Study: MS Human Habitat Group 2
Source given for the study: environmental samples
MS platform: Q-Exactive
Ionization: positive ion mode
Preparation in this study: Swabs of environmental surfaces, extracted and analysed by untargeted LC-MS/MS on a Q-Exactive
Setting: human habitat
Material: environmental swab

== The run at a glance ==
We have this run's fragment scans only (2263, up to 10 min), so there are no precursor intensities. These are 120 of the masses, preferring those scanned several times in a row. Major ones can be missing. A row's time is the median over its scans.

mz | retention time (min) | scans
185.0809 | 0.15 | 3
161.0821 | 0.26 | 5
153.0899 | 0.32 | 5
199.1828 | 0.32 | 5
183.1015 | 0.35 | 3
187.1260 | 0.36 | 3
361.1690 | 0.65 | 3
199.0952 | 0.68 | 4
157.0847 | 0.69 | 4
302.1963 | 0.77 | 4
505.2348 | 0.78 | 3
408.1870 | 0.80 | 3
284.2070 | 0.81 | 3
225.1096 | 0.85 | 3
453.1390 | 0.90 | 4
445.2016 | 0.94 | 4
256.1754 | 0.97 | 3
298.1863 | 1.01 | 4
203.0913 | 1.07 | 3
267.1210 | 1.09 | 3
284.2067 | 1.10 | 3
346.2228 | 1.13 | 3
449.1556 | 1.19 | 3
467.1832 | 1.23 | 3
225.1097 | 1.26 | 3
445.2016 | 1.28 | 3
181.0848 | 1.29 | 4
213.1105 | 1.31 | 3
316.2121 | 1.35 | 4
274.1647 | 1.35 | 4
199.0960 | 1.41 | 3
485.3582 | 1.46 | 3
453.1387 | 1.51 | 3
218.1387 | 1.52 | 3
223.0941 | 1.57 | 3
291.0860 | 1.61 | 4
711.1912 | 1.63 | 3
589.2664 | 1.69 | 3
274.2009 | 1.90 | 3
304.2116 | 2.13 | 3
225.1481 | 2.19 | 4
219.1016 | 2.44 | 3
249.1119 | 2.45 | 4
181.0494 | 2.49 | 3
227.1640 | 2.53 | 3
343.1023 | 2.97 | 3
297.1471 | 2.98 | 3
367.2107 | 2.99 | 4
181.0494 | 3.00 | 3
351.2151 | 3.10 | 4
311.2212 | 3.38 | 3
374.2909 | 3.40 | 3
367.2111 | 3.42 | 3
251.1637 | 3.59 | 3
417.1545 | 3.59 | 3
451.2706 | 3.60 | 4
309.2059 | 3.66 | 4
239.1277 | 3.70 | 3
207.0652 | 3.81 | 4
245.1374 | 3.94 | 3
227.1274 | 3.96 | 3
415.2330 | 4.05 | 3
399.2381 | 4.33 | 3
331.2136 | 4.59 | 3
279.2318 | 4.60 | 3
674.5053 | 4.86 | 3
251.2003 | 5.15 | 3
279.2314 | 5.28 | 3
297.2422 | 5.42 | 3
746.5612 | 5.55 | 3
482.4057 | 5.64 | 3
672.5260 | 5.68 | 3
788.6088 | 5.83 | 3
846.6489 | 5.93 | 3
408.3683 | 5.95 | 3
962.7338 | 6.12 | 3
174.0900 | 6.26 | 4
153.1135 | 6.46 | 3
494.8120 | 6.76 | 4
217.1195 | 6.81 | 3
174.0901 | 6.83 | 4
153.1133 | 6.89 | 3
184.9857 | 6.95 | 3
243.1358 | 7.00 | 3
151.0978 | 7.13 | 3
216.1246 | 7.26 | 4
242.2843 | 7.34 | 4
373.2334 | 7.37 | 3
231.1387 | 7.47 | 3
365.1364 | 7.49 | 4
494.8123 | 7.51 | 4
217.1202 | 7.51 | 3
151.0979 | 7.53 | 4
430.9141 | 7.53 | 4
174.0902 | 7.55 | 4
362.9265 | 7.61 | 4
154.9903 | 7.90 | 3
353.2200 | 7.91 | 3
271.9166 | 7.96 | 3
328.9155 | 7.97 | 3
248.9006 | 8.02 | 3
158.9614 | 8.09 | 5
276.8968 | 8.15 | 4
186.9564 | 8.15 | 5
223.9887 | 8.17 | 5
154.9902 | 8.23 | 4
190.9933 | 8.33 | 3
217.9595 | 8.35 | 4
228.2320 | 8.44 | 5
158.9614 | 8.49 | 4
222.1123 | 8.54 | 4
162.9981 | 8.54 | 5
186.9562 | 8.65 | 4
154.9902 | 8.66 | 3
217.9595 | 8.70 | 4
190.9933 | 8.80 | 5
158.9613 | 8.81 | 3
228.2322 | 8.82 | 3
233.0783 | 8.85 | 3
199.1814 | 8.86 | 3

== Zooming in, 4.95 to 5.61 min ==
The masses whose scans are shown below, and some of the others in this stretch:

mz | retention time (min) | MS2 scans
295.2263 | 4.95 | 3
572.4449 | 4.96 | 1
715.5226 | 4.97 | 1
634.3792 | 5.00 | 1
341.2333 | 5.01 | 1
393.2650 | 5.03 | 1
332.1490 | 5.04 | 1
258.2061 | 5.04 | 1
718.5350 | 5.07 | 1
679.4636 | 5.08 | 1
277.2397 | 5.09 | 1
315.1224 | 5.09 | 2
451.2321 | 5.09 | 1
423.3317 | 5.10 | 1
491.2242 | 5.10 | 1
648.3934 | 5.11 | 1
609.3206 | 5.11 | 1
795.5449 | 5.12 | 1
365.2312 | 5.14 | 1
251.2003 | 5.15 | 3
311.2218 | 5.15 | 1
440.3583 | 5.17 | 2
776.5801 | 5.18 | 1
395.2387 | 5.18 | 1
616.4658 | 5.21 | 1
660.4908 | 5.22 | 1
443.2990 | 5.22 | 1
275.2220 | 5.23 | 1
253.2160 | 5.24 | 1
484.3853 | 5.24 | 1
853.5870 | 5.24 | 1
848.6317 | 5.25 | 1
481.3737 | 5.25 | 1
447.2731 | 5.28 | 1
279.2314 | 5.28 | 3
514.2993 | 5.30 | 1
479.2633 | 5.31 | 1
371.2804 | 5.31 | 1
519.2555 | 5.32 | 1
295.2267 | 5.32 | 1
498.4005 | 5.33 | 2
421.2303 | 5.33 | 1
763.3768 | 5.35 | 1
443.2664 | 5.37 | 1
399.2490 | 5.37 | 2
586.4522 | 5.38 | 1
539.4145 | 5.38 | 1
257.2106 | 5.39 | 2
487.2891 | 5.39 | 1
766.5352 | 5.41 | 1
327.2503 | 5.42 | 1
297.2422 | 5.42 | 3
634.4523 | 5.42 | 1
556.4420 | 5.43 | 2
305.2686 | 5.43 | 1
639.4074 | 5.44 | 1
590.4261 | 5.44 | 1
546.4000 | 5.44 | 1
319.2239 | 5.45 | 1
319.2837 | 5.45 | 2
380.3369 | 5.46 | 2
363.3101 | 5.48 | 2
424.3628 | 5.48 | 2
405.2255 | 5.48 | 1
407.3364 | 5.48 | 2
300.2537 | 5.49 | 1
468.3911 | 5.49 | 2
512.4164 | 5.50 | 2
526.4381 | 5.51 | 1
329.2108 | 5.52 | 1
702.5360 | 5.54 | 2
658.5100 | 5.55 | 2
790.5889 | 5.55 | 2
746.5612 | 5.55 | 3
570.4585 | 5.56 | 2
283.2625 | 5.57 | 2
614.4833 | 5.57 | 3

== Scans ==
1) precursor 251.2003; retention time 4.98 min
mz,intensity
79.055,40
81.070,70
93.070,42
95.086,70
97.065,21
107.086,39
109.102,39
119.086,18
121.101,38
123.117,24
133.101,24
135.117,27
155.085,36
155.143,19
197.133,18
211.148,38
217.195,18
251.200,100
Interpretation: The ion is C16H27O2+. Confidence 1.00.
Fragment ions: 251.200 C16H27O2+ precursor; 155.143 C10H19O+; 135.117 C10H15+; 133.101 C10H13+; 123.117 C9H15+; 121.101 C9H13+; 119.086 C9H11+; 109.102 C8H13+; 107.086 C8H11+; 97.065 C6H9O+; 95.086 C7H11+; 93.070 C7H9+; 81.070 C6H9+; 79.055 C6H7+

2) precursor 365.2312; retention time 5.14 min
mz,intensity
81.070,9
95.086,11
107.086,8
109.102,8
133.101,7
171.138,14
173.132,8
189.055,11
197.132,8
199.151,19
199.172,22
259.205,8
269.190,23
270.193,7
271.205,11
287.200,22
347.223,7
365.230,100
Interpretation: Small ions: 173.132 C13H17+, 171.138 C10H19O2+, 133.101 C10H13+, 109.102 C8H13+, 107.086 C8H11+, 95.086 C7H11+, 81.070 C6H9+. No formula scored well. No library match.

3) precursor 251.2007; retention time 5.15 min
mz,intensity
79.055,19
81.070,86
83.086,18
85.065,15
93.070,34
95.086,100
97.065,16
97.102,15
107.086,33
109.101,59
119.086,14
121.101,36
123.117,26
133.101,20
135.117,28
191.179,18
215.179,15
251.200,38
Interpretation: The ion is C16H27O2+. Confidence 1.00.
Fragment ions: 251.200 C16H27O2+ precursor; 215.179 C16H23+; 191.179 C14H23+; 135.117 C10H15+; 133.101 C10H13+; 123.117 C9H15+; 121.101 C9H13+; 119.086 C9H11+; 109.101 C8H13+; 107.086 C8H11+; 97.102 C7H13+; 97.065 C6H9O+; 95.086 C7H11+; 93.070 C7H9+; 85.065 C5H9O+; 83.086 C6H11+; 81.070 C6H9+; 79.055 C6H7+

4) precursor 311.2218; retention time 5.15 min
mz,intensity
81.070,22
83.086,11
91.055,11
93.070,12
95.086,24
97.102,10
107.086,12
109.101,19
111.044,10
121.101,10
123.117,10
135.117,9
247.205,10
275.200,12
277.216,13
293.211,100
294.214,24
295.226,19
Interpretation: The ion is C18H31O4+. Confidence 1.00.
Fragment ions: 293.211 C18H29O3+; 275.200 C18H27O2+; 247.205 C17H27O+; 135.117 C10H15+; 123.117 C9H15+; 121.101 C9H13+; 111.044 C6H7O2+; 109.101 C8H13+; 107.086 C8H11+; 97.102 C7H13+; 95.086 C7H11+; 93.070 C7H9+; 91.055 C7H7+; 83.086 C6H11+; 81.070 C6H9+

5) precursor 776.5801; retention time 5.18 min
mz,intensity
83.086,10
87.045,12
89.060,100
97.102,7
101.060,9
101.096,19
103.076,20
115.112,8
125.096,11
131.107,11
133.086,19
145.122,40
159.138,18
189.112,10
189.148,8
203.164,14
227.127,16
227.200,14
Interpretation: Small ions: 159.138 C9H19O2+, 145.122 C8H17O2+, 133.086 C6H13O3+, 131.107 C7H15O2+, 125.096 C8H13O+, 115.112 C7H15O+, 103.076 C5H11O2+, 101.096 C6H13O+, 101.060 C5H9O2+, 97.102 C7H13+, 89.060 C4H9O2+, 87.045 C4H7O2+, 83.086 C6H11+. No formula scored well. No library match.

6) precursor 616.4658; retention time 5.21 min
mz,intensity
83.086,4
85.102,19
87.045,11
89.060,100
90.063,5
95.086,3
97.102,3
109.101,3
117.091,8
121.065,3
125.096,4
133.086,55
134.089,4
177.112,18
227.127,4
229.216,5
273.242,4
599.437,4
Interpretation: Ion C30H66NO11+, likely [M+NH4]+ of C30H62O11; structure open. Confidence 0.95. Likely class: Organooxygen compounds.
Chance of each structure for C30H62O11 [M+NH4]+: CCCCCCCCCCOCCOCCOCCOCCOCCOCCOCCOCCOCCOCCO 0.60; something else 0.40
Fragment ions: 229.216 C14H29O2+; 177.112 C8H17O4+; 133.086 C6H13O3+; 117.091 C6H13O2+; 89.060 C4H9O2+; 87.045 C4H7O2+; 85.102 C6H13+; 83.086 C6H11+

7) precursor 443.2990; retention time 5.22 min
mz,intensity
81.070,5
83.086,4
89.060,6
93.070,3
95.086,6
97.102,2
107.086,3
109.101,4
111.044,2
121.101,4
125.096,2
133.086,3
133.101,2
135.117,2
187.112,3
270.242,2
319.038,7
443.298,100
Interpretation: Small ions: 135.117 C10H15+, 133.101 C10H13+, 133.086 C6H13O3+, 125.096 C8H13O+, 121.101 C9H13+, 111.044 C6H7O2+, 109.101 C8H13+, 107.086 C8H11+, 97.102 C7H13+, 95.086 C7H11+, 93.070 C7H9+, 89.060 C4H9O2+, 83.086 C6H11+, 81.070 C6H9+. No formula scored well. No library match.

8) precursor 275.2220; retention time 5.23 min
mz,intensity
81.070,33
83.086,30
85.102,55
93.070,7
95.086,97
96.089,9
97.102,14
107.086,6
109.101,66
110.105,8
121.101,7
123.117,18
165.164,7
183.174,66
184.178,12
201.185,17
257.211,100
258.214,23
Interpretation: Likely the lipid MG 12:0 (C15H30O4, [M+H]+). Confidence 0.83.
Fragment ions: 257.211 C15H29O3+; 201.185 C12H25O2+; 183.174 C12H23O+; 165.164 C12H21+; 123.117 C9H15+; 121.101 C9H13+; 109.101 C8H13+; 107.086 C8H11+; 97.102 C7H13+; 95.086 C7H11+; 93.070 C7H9+; 85.102 C6H13+; 83.086 C6H11+; 81.070 C6H9+

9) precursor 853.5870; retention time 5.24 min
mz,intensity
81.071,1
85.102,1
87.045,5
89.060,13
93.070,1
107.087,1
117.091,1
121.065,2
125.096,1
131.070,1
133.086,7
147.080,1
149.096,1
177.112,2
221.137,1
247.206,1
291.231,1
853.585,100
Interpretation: [M+Na]+ of C42H86O15, probably CC(O)COC(C)COC(C)COC(C)COC(C)COC(C)COC(C)COC(C)COC(C)COC(C)COC(C)COC(C)COC(C)COC(C)CO. Confidence 0.72. Likely class: Organooxygen compounds. Another ion of the same compound would help confirm this.
Fragment ions: 853.585 C42H86NaO15+ precursor; 247.206 C17H27O+; 177.112 C8H17O4+; 149.096 C10H13O+; 147.080 C10H11O+; 133.086 C6H13O3+; 131.070 C6H11O3+; 125.096 C8H13O+; 121.065 C8H9O+; 117.091 C6H13O2+; 93.070 C7H9+; 89.060 C4H9O2+ (piece *COC(C)CO); 87.045 C4H7O2+; 85.102 C6H13+; 81.071 C6H9+

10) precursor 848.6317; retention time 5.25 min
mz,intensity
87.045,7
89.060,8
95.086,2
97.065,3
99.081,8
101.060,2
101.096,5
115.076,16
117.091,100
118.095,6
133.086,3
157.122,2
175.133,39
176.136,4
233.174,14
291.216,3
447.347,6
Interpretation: Elutes with scan 9, and together they fit one molecule, C42H86O15, as [M+Na]+ there and [M+NH4]+ here. [M+NH4]+ of C42H86O15, probably CC(O)COC(C)COC(C)COC(C)COC(C)COC(C)COC(C)COC(C)COC(C)COC(C)COC(C)COC(C)COC(C)COC(C)CO. Confidence 0.77. Likely class: Organooxygen compounds.
Chance of each structure for C42H86O15 [M+NH4]+: CC(O)COC(C)COC(C)COC(C)COC(C)COC(C)COC(C)COC(C)COC(C)COC(C)COC(C)COC(C)COC(C)COC(C)CO 0.77; something else 0.23
Fragment ions: 447.347 C28H47O4+; 233.174 C12H25O4+; 175.133 C9H19O3+; 117.091 C6H13O2+; 115.076 C6H11O2+; 101.096 C6H13O+; 99.081 C6H11O+; 89.060 C4H9O2+ (piece *COC(C)CO); 87.045 C4H7O2+

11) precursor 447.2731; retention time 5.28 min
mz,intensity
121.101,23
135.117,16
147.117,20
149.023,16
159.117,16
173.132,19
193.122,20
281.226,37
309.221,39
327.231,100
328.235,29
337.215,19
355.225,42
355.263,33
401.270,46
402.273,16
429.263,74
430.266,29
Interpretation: Ion formula probably C26H39O6+.

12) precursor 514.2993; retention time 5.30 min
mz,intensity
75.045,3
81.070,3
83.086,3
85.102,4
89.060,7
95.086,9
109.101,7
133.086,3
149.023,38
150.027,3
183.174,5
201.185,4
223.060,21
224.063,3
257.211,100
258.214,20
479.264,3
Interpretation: Ion formula probably C26H44NO9+. Another ion of the same compound would help confirm this. Confidence 0.60.
Fragment ions: 257.211 C15H29O3+; 223.060 C11H11O5+; 201.185 C12H25O2+; 183.174 C12H23O+; 149.023 C8H5O3+; 109.101 C8H13+; 95.086 C7H11+; 89.060 C4H9O2+; 85.102 C6H13+

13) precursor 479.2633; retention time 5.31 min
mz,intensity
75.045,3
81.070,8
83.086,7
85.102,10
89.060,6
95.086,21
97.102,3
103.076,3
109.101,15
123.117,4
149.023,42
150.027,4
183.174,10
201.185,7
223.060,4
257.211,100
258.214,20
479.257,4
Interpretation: Small ions: 149.023 C8H5O3+, 109.101 C8H13+, 95.086 C7H11+, 89.060 C4H9O2+, 85.102 C6H13+, 83.086 C6H11+, 81.070 C6H9+. No formula scored well. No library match.

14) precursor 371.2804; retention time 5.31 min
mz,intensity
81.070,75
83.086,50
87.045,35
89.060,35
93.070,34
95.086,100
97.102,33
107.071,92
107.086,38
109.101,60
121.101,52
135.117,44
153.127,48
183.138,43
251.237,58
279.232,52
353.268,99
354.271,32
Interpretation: Ion C21H39O5+, likely [M+H]+ of C21H38O5; structure open. Confidence 0.85.
Fragment ions: 353.268 C21H37O4+; 279.232 C18H31O2+; 251.237 C17H31O+; 183.138 C11H19O2+; 153.127 C10H17O+; 135.117 C10H15+; 121.101 C9H13+; 109.101 C8H13+; 107.086 C8H11+; 107.071 C4H11O3+; 97.102 C7H13+; 95.086 C7H11+; 93.070 C7H9+; 87.045 C4H7O2+; 83.086 C6H11+; 81.070 C6H9+

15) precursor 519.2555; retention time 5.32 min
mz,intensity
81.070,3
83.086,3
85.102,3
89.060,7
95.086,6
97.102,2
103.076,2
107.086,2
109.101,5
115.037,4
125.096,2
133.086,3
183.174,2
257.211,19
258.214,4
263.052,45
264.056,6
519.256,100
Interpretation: Ion C26H40NaO9+, likely [M+Na]+ of C26H40O9; structure open. Confidence 0.80.
Fragment ions: 519.256 C26H40NaO9+ precursor; 263.052 C11H12NaO6+; 257.211 C15H29O3+; 183.174 C12H23O+; 133.086 C6H13O3+; 125.096 C8H13O+; 115.037 C3H8NaO3+; 109.101 C8H13+; 107.086 C8H11+; 97.102 C7H13+; 95.086 C7H11+; 89.060 C4H9O2+; 85.102 C6H13+; 83.086 C6H11+; 81.070 C6H9+

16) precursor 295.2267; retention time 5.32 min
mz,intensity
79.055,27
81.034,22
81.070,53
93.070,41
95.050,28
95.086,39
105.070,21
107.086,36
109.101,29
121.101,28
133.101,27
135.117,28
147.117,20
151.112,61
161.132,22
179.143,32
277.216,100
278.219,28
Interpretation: The ion is C18H31O3+. Confidence 1.00.
Fragment ions: 277.216 C18H29O2+; 179.143 C12H19O+; 161.132 C12H17+; 151.112 C10H15O+; 147.117 C11H15+; 135.117 C10H15+; 133.101 C10H13+; 121.101 C9H13+; 109.101 C8H13+; 107.086 C8H11+; 105.070 C8H9+; 95.086 C7H11+; 95.050 C6H7O+; 93.070 C7H9+; 81.070 C6H9+; 81.034 C5H5O+; 79.055 C6H7+

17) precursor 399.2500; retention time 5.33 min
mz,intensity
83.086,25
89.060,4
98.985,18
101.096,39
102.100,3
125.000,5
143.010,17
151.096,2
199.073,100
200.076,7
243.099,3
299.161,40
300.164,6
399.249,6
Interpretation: Putatively Tri(butoxyethyl)phosphate (C18H39O7P, [M+H]+): CCCCOCCOP(=O)(OCCOCCCC)OCCOCCCC.
Fragment ions: 399.249 C18H40O7P+ precursor; 243.099 C8H20O6P+; 199.073 C6H16O5P+; 143.010 C2H8O5P+; 125.000 C2H6O4P+; 101.096 C6H13O+ (piece *CCOCCCC); 98.985 H4O4P+; 83.086 C6H11+

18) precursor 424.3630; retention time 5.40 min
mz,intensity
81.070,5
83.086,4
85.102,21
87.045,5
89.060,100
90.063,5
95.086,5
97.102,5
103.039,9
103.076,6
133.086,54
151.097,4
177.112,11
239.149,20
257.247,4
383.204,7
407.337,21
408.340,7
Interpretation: [M+NH4]+ of C22H46O6: Laureth-5, CCCCCCCCCCCCOCCOCCOCCOCCOCCO, or an isomer much like it. Confidence 0.92. Likely class: Organooxygen compounds.
Chance of each structure for C22H46O6 [M+NH4]+: Laureth-5, CCCCCCCCCCCCOCCOCCOCCOCCOCCO 0.49; something else 0.51
Fragment ions: 407.337 C22H47O6+; 239.149 C10H23O6+; 151.097 C6H15O4+; 103.076 C5H11O2+; 103.039 C4H7O3+; 97.102 C7H13+; 95.086 C7H11+; 87.045 C4H7O2+; 85.102 C6H13+; 81.070 C6H9+

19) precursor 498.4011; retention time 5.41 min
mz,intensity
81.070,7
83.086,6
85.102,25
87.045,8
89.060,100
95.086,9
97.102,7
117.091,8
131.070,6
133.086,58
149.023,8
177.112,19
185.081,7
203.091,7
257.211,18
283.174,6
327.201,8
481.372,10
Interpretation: Ion C25H56NO8+, likely [M+NH4]+ of C25H52O8; structure open. Confidence 0.96.
Chance of each structure for C25H52O8 [M+NH4]+: CCCCCCCCCCCOCCOCCOCCOCCOCCOCCOCCO 0.37; something else 0.63
Fragment ions: 257.211 C15H29O3+; 203.091 C9H15O5+; 185.081 C9H13O4+; 177.112 C8H17O4+; 133.086 C6H13O3+; 131.070 C6H11O3+; 117.091 C6H13O2+; 97.102 C7H13+; 95.086 C7H11+; 89.060 C4H9O2+; 87.045 C4H7O2+; 85.102 C6H13+; 83.086 C6H11+; 81.070 C6H9+

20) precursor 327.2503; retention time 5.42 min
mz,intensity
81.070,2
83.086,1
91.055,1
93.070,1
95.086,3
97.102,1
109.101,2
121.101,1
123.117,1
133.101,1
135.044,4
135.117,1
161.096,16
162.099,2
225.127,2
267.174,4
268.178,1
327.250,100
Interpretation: The ion is C17H36NaO4+. Another ion of the same compound would help confirm this.

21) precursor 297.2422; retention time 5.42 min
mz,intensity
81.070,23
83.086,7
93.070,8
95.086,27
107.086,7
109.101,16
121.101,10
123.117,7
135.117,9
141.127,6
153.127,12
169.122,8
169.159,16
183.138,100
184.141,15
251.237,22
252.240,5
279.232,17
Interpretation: The ion is C18H33O3+. Confidence 0.99.
Fragment ions: 279.232 C18H31O2+; 251.237 C17H31O+; 183.138 C11H19O2+; 169.159 C11H21O+; 169.122 C10H17O2+; 153.127 C10H17O+; 141.127 C9H17O+; 135.117 C10H15+; 123.117 C9H15+; 121.101 C9H13+; 109.101 C8H13+; 107.086 C8H11+; 95.086 C7H11+; 93.070 C7H9+; 83.086 C6H11+; 81.070 C6H9+

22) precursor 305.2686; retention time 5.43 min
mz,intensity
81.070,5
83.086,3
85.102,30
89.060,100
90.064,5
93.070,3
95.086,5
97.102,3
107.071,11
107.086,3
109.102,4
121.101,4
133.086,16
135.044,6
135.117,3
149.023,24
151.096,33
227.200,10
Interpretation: Tentatively 2-[2-(2-undecoxyethoxy)ethoxy]ethanol, CCCCCCCCCCCOCCOCCOCCO or a related isomer (C17H36O4, [M+H]+). Confidence 0.50. Likely class: Organooxygen compounds.
Chance of each structure for C17H36O4 [M+H]+: 2-[2-(2-undecoxyethoxy)ethoxy]ethanol, CCCCCCCCCCCOCCOCCOCCO 0.36; something else 0.64
Fragment ions: 227.200 C14H27O2+; 151.096 C6H15O4+; 107.071 C4H11O3+; 95.086 C7H11+; 85.102 C6H13+; 81.070 C6H9+

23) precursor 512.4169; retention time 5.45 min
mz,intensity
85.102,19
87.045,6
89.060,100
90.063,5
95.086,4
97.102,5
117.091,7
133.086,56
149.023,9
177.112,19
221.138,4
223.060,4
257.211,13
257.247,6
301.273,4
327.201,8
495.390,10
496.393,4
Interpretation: Ion C26H58NO8+, likely [M+NH4]+ of C26H54O8; structure open. Confidence 0.97.
Chance of each structure for C26H54O8 [M+NH4]+: Dodecylheptaglycol, CCCCCCCCCCCCOCCOCCOCCOCCOCCOCCOCCO 0.60; something else 0.40
Fragment ions: 495.390 C26H55O8+; 257.211 C15H29O3+; 221.138 C10H21O5+; 177.112 C8H17O4+; 133.086 C6H13O3+; 117.091 C6H13O2+; 97.102 C7H13+; 89.060 C4H9O2+; 87.045 C4H7O2+; 85.102 C6H13+

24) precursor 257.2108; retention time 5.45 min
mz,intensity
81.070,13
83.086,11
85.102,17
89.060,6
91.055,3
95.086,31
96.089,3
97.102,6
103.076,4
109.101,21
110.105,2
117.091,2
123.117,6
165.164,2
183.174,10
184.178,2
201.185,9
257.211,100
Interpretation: The ion is C15H29O3+. Confidence 1.00.
Fragment ions: 257.211 C15H29O3+ precursor; 201.185 C12H25O2+; 183.174 C12H23O+; 165.164 C12H21+; 123.117 C9H15+; 117.091 C6H13O2+; 109.101 C8H13+; 103.076 C5H11O2+; 97.102 C7H13+; 95.086 C7H11+; 91.055 C7H7+; 85.102 C6H13+; 83.086 C6H11+; 81.070 C6H9+

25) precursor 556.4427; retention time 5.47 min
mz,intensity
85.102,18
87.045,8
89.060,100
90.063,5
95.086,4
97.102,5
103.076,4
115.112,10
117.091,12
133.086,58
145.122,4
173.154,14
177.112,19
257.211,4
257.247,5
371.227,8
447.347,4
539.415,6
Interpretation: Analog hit: Polidocanol | CCCCCCCCCCCCOCCOCCOCCOCCOCCOCCOCCOCCOCCO | [M+NH4]+ | delta -44.0262 | -C2H4O. So [M+NH4]+ of C28H58O9. The formula is firmer than the structure.
Fragment ions: 539.415 C28H59O9+; 371.227 C16H35O9+; 257.247 C16H33O2+; 177.112 C8H17O4+; 133.086 C6H13O3+; 117.091 C6H13O2+; 97.102 C7H13+; 89.060 C4H9O2+; 87.045 C4H7O2+; 85.102 C6H13+

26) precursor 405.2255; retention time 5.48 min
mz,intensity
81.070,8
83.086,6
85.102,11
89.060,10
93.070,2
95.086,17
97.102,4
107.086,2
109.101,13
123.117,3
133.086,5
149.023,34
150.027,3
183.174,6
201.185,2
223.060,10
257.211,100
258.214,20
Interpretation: Small ions: 149.023 C8H5O3+, 109.101 C8H13+, 95.086 C7H11+, 89.060 C4H9O2+, 85.102 C6H13+, 83.086 C6H11+, 81.070 C6H9+. No formula scored well. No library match.

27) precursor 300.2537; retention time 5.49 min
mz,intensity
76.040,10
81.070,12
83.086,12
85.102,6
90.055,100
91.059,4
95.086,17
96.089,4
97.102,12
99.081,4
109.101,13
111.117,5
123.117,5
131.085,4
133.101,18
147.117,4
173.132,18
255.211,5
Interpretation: Ion C17H34NO3+, likely [M+H]+ of C17H33NO3; structure open. Confidence 0.99. Likely class: Carboxylic acids and derivatives.
Chance of each structure for C17H33NO3 [M+H]+: Ala-C14:0, CCCCCCCCCCCCCC(=O)NC(C)C(=O)O 0.29; something else 0.71
Fragment ions: 147.117 C11H15+; 133.101 C10H13+; 131.085 C10H11+; 123.117 C9H15+; 111.117 C8H15+; 109.101 C8H13+; 99.081 C6H11O+; 97.102 C7H13+; 95.086 C7H11+; 90.055 C3H8NO2+; 85.102 C6H13+; 83.086 C6H11+; 81.070 C6H9+; 76.040 C2H6NO2+

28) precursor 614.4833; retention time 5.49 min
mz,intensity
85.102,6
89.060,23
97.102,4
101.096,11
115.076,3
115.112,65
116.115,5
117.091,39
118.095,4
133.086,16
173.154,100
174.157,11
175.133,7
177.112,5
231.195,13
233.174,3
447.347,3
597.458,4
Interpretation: Ion C31H68NO10+, likely [M+NH4]+ of C31H64O10; structure open. Confidence 0.97. Likely class: Organooxygen compounds.
Chance of each structure for C31H64O10 [M+NH4]+: CCCCOCC(C)OCC(C)OCC(C)OCC(C)OCC(C)OCC(C)OCC(C)OCC(C)OCC(C)O 0.43; CCCCOC(C)COC(C)COC(C)COC(C)COC(C)COC(C)COC(C)COC(C)COC(C)CO 0.14; something else 0.43
Fragment ions: 231.195 C13H27O3+; 177.112 C8H17O4+; 175.133 C9H19O3+; 173.154 C10H21O2+; 133.086 C6H13O3+; 117.091 C6H13O2+; 115.112 C7H15O+; 101.096 C6H13O+; 97.102 C7H13+; 89.060 C4H9O2+; 85.102 C6H13+

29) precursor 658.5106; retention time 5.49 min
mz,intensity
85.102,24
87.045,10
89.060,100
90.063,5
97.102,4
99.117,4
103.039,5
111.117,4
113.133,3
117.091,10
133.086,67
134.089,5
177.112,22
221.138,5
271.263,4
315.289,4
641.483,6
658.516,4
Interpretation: Level 3: related to the [M+NH4]+ ion of Polidocanol, CCCCCCCCCCCCOCCOCCOCCOCCOCCOCCOCCOCCOCCO, with +C3H6O (+58.0419 Da). Likely C33H68O11, observed as [M+NH4]+. The scaffold is a hypothesis.
Fragment ions: 658.516 C33H72NO11+ precursor; 641.483 C33H69O11+; 221.138 C10H21O5+; 177.112 C8H17O4+; 133.086 C6H13O3+; 117.091 C6H13O2+; 113.133 C8H17+; 111.117 C8H15+; 99.117 C7H15+; 97.102 C7H13+; 89.060 C4H9O2+; 87.045 C4H7O2+; 85.102 C6H13+

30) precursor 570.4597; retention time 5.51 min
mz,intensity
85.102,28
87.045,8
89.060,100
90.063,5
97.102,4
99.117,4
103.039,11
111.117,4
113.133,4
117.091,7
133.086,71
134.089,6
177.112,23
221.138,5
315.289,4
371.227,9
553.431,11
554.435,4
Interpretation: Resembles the [M+NH4]+ spectrum of Polidocanol (CCCCCCCCCCCCOCCOCCOCCOCCOCCOCCOCCOCCOCCO, m/z 600.4681); the precursor differs by -CH2O. Likely C29H60O9, observed as [M+NH4]+. The formula is firmer than the structure.
Fragment ions: 553.431 C29H61O9+; 221.138 C10H21O5+; 177.112 C8H17O4+; 133.086 C6H13O3+; 117.091 C6H13O2+; 113.133 C8H17+; 111.117 C8H15+; 99.117 C7H15+; 97.102 C7H13+; 89.060 C4H9O2+; 87.045 C4H7O2+; 85.102 C6H13+

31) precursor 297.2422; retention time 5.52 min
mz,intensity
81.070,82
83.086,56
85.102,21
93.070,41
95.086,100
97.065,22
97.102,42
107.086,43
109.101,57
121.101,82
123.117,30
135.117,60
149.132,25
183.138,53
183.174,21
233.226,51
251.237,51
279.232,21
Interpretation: The ion is C18H33O3+. Confidence 1.00.
Fragment ions: 279.232 C18H31O2+; 251.237 C17H31O+; 233.226 C17H29+; 183.174 C12H23O+; 183.138 C11H19O2+; 149.132 C11H17+; 135.117 C10H15+; 123.117 C9H15+; 121.101 C9H13+; 109.101 C8H13+; 107.086 C8H11+; 97.102 C7H13+; 97.065 C6H9O+; 95.086 C7H11+; 93.070 C7H9+; 85.102 C6H13+; 83.086 C6H11+; 81.070 C6H9+

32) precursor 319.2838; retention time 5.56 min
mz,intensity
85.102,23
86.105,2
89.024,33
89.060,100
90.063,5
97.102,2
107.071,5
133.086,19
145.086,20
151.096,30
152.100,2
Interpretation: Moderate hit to Triethylene Glycol Monododecyl Ether, CCCCCCCCCCCCOCCOCCOCCO; C18H38O4 as [M+H]+. The formula is firmer than the structure. Chain isomers are possible.
Fragment ions: 151.096 C6H15O4+; 107.071 C4H11O3+; 97.102 C7H13+; 85.102 C6H13+

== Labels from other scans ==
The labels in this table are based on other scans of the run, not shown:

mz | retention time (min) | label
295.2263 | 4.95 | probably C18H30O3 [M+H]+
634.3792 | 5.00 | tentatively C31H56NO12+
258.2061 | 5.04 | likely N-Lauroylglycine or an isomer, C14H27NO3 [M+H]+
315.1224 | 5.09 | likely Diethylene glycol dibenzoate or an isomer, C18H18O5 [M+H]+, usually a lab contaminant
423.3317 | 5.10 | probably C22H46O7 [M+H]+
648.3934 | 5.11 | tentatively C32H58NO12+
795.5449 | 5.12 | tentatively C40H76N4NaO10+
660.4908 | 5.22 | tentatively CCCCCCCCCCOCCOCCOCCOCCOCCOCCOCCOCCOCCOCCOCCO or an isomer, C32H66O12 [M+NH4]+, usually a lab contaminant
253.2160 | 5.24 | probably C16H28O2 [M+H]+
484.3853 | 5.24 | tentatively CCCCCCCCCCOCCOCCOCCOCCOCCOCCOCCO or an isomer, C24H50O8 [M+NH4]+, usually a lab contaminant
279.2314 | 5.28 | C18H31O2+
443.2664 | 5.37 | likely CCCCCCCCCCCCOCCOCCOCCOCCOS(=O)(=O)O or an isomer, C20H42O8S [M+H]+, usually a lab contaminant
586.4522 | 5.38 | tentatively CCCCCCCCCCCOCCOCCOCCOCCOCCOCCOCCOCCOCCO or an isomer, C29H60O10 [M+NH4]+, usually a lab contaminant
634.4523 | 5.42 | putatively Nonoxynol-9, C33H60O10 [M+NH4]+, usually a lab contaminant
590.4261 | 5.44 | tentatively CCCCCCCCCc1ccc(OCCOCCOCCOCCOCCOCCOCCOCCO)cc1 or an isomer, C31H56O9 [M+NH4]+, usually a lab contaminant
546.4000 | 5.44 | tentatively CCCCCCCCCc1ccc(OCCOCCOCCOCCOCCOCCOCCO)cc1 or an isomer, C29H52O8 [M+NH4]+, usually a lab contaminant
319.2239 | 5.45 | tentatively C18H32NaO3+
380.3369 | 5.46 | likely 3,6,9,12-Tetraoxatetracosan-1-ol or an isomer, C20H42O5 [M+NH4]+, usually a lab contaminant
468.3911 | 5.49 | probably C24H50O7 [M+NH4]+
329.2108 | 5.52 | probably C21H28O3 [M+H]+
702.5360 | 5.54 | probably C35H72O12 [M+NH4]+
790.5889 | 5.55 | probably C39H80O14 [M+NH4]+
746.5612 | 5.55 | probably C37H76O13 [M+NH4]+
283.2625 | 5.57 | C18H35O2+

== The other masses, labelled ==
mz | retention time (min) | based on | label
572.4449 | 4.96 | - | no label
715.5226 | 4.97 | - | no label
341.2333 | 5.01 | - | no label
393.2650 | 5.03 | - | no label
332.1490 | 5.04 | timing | probably [M+NH4]+ of the molecule that gives 315.1224 (likely Diethylene glycol dibenzoate or an isomer), usually a lab contaminant
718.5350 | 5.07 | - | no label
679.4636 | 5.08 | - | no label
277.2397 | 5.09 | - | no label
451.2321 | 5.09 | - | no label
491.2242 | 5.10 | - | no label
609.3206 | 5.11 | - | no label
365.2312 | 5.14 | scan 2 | no label
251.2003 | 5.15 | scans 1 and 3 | C16H27O2+
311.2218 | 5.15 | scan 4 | C18H31O4+
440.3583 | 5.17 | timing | probably [M+NH4]+ of the molecule that gives 423.3317 (C22H46O7)
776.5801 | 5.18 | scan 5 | no label
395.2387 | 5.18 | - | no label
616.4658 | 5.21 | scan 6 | probably C30H62O11 [M+NH4]+, in a PEG-type series, so probably a contaminant
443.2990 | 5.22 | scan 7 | no label
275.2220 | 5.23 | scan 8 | likely MG 12:0, C15H30O4 [M+H]+
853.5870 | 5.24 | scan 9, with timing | probably [M+Na]+ of the molecule that gives 848.6317 (C42H86O15), usually a lab contaminant
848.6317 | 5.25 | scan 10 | likely CC(O)COC(C)COC(C)COC(C)COC(C)COC(C)COC(C)COC(C)COC(C)COC(C)COC(C)COC(C)COC(C)COC(C)CO, C42H86O15 [M+NH4]+, usually a lab contaminant
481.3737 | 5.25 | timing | probably [M+H]+ of the molecule that gives 498.4005 (C25H52O8)
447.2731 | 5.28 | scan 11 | tentatively C26H39O6+
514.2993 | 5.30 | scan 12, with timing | probably [M+NH4]+ of the molecule that gives 519.2555 (C26H40O9)
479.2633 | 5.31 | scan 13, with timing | probably [M+H-H2O]+ of the molecule that gives 519.2555 (C26H40O9)
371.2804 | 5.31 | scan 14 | probably C21H38O5 [M+H]+
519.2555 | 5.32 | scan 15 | probably C26H40O9 [M+Na]+
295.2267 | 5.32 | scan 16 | C18H31O3+
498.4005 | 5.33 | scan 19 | probably C25H52O8 [M+NH4]+
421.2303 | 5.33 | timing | probably [M+Na]+ of the molecule that gives 399.2490 (putatively Tri(butoxyethyl)phosphate), usually a lab contaminant
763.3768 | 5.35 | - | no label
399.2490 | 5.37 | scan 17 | putatively Tri(butoxyethyl)phosphate, C18H39O7P [M+H]+, usually a lab contaminant
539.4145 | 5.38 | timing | probably [M+H]+ of the molecule that gives 556.4420 (C28H58O9)
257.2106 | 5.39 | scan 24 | C15H29O3+
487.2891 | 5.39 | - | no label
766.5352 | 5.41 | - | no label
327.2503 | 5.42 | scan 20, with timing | probably [M+Na]+ of the molecule that gives 305.2686 (tentatively 2-[2-(2-undecoxyethoxy)ethoxy]ethanol or an isomer), usually a lab contaminant
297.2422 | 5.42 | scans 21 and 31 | C18H33O3+
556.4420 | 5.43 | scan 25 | probably C28H58O9 [M+NH4]+
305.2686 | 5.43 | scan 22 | tentatively 2-[2-(2-undecoxyethoxy)ethoxy]ethanol or an isomer, C17H36O4 [M+H]+, usually a lab contaminant
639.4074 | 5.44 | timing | probably [M+Na]+ of the molecule that gives 634.4523 (putatively Nonoxynol-9), usually a lab contaminant
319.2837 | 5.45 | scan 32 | tentatively Triethylene Glycol Monododecyl Ether or an isomer, C18H38O4 [M+H]+, usually a lab contaminant
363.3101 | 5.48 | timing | probably [M+H]+ of the molecule that gives 380.3369 (likely 3,6,9,12-Tetraoxatetracosan-1-ol or an isomer), usually a lab contaminant
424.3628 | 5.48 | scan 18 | Laureth-5 or an isomer, C22H46O6 [M+NH4]+, usually a lab contaminant
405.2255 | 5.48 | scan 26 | no label
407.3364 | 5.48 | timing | probably [M+H]+ of the molecule that gives 424.3628 (Laureth-5 or an isomer), usually a lab contaminant
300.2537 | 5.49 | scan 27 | probably C17H33NO3 [M+H]+
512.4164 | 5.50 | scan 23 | probably C26H54O8 [M+NH4]+
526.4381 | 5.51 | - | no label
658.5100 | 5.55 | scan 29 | probably C33H68O11 [M+NH4]+
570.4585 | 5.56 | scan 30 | probably C29H60O9 [M+NH4]+, in a PEG-type series, so probably a contaminant
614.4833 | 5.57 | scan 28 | probably C31H64O10 [M+NH4]+

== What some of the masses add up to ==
- At 5.09 min, 2 masses probably come from one molecule, likely Diethylene glycol dibenzoate or an isomer (C18H18O5), usually a lab contaminant: 315.1224 [M+H]+ and 332.1490 [M+NH4]+.
- At 5.10 min, 2 masses probably come from one molecule, C22H46O7: 423.3317 [M+H]+ and 440.3583 [M+NH4]+.
- At 5.25 min, 2 masses probably come from one molecule, likely CC(O)COC(C)COC(C)COC(C)COC(C)COC(C)COC(C)COC(C)COC(C)COC(C)COC(C)COC(C)COC(C)COC(C)CO (C42H86O15), usually a lab contaminant: 848.6317 [M+NH4]+ and 853.5870 [M+Na]+.
- At 5.32 min, 3 masses probably come from one molecule, C26H40O9: 519.2555 [M+Na]+, 514.2993 [M+NH4]+ and 479.2633 [M+H-H2O]+.
- At 5.33 min, 2 masses probably come from one molecule, C25H52O8: 498.4005 [M+NH4]+ and 481.3737 [M+H]+.
- At 5.37 min, 2 masses probably come from one molecule, putatively Tri(butoxyethyl)phosphate (C18H39O7P), usually a lab contaminant: 399.2490 [M+H]+ and 421.2303 [M+Na]+.
- At 5.42 min, 2 masses probably come from one molecule, putatively Nonoxynol-9 (C33H60O10), usually a lab contaminant: 634.4523 [M+NH4]+ and 639.4074 [M+Na]+.
- At 5.43 min, 2 masses probably come from one molecule, C28H58O9: 556.4420 [M+NH4]+ and 539.4145 [M+H]+.
- At 5.43 min, 2 masses probably come from one molecule, tentatively 2-[2-(2-undecoxyethoxy)ethoxy]ethanol or an isomer (C17H36O4), usually a lab contaminant: 305.2686 [M+H]+ and 327.2503 [M+Na]+.
- At 5.46 min, 2 masses probably come from one molecule, likely 3,6,9,12-Tetraoxatetracosan-1-ol or an isomer (C20H42O5), usually a lab contaminant: 380.3369 [M+NH4]+ and 363.3101 [M+H]+.
- At 5.48 min, 2 masses probably come from one molecule, Laureth-5 or an isomer (C22H46O6), usually a lab contaminant: 424.3628 [M+NH4]+ and 407.3364 [M+H]+.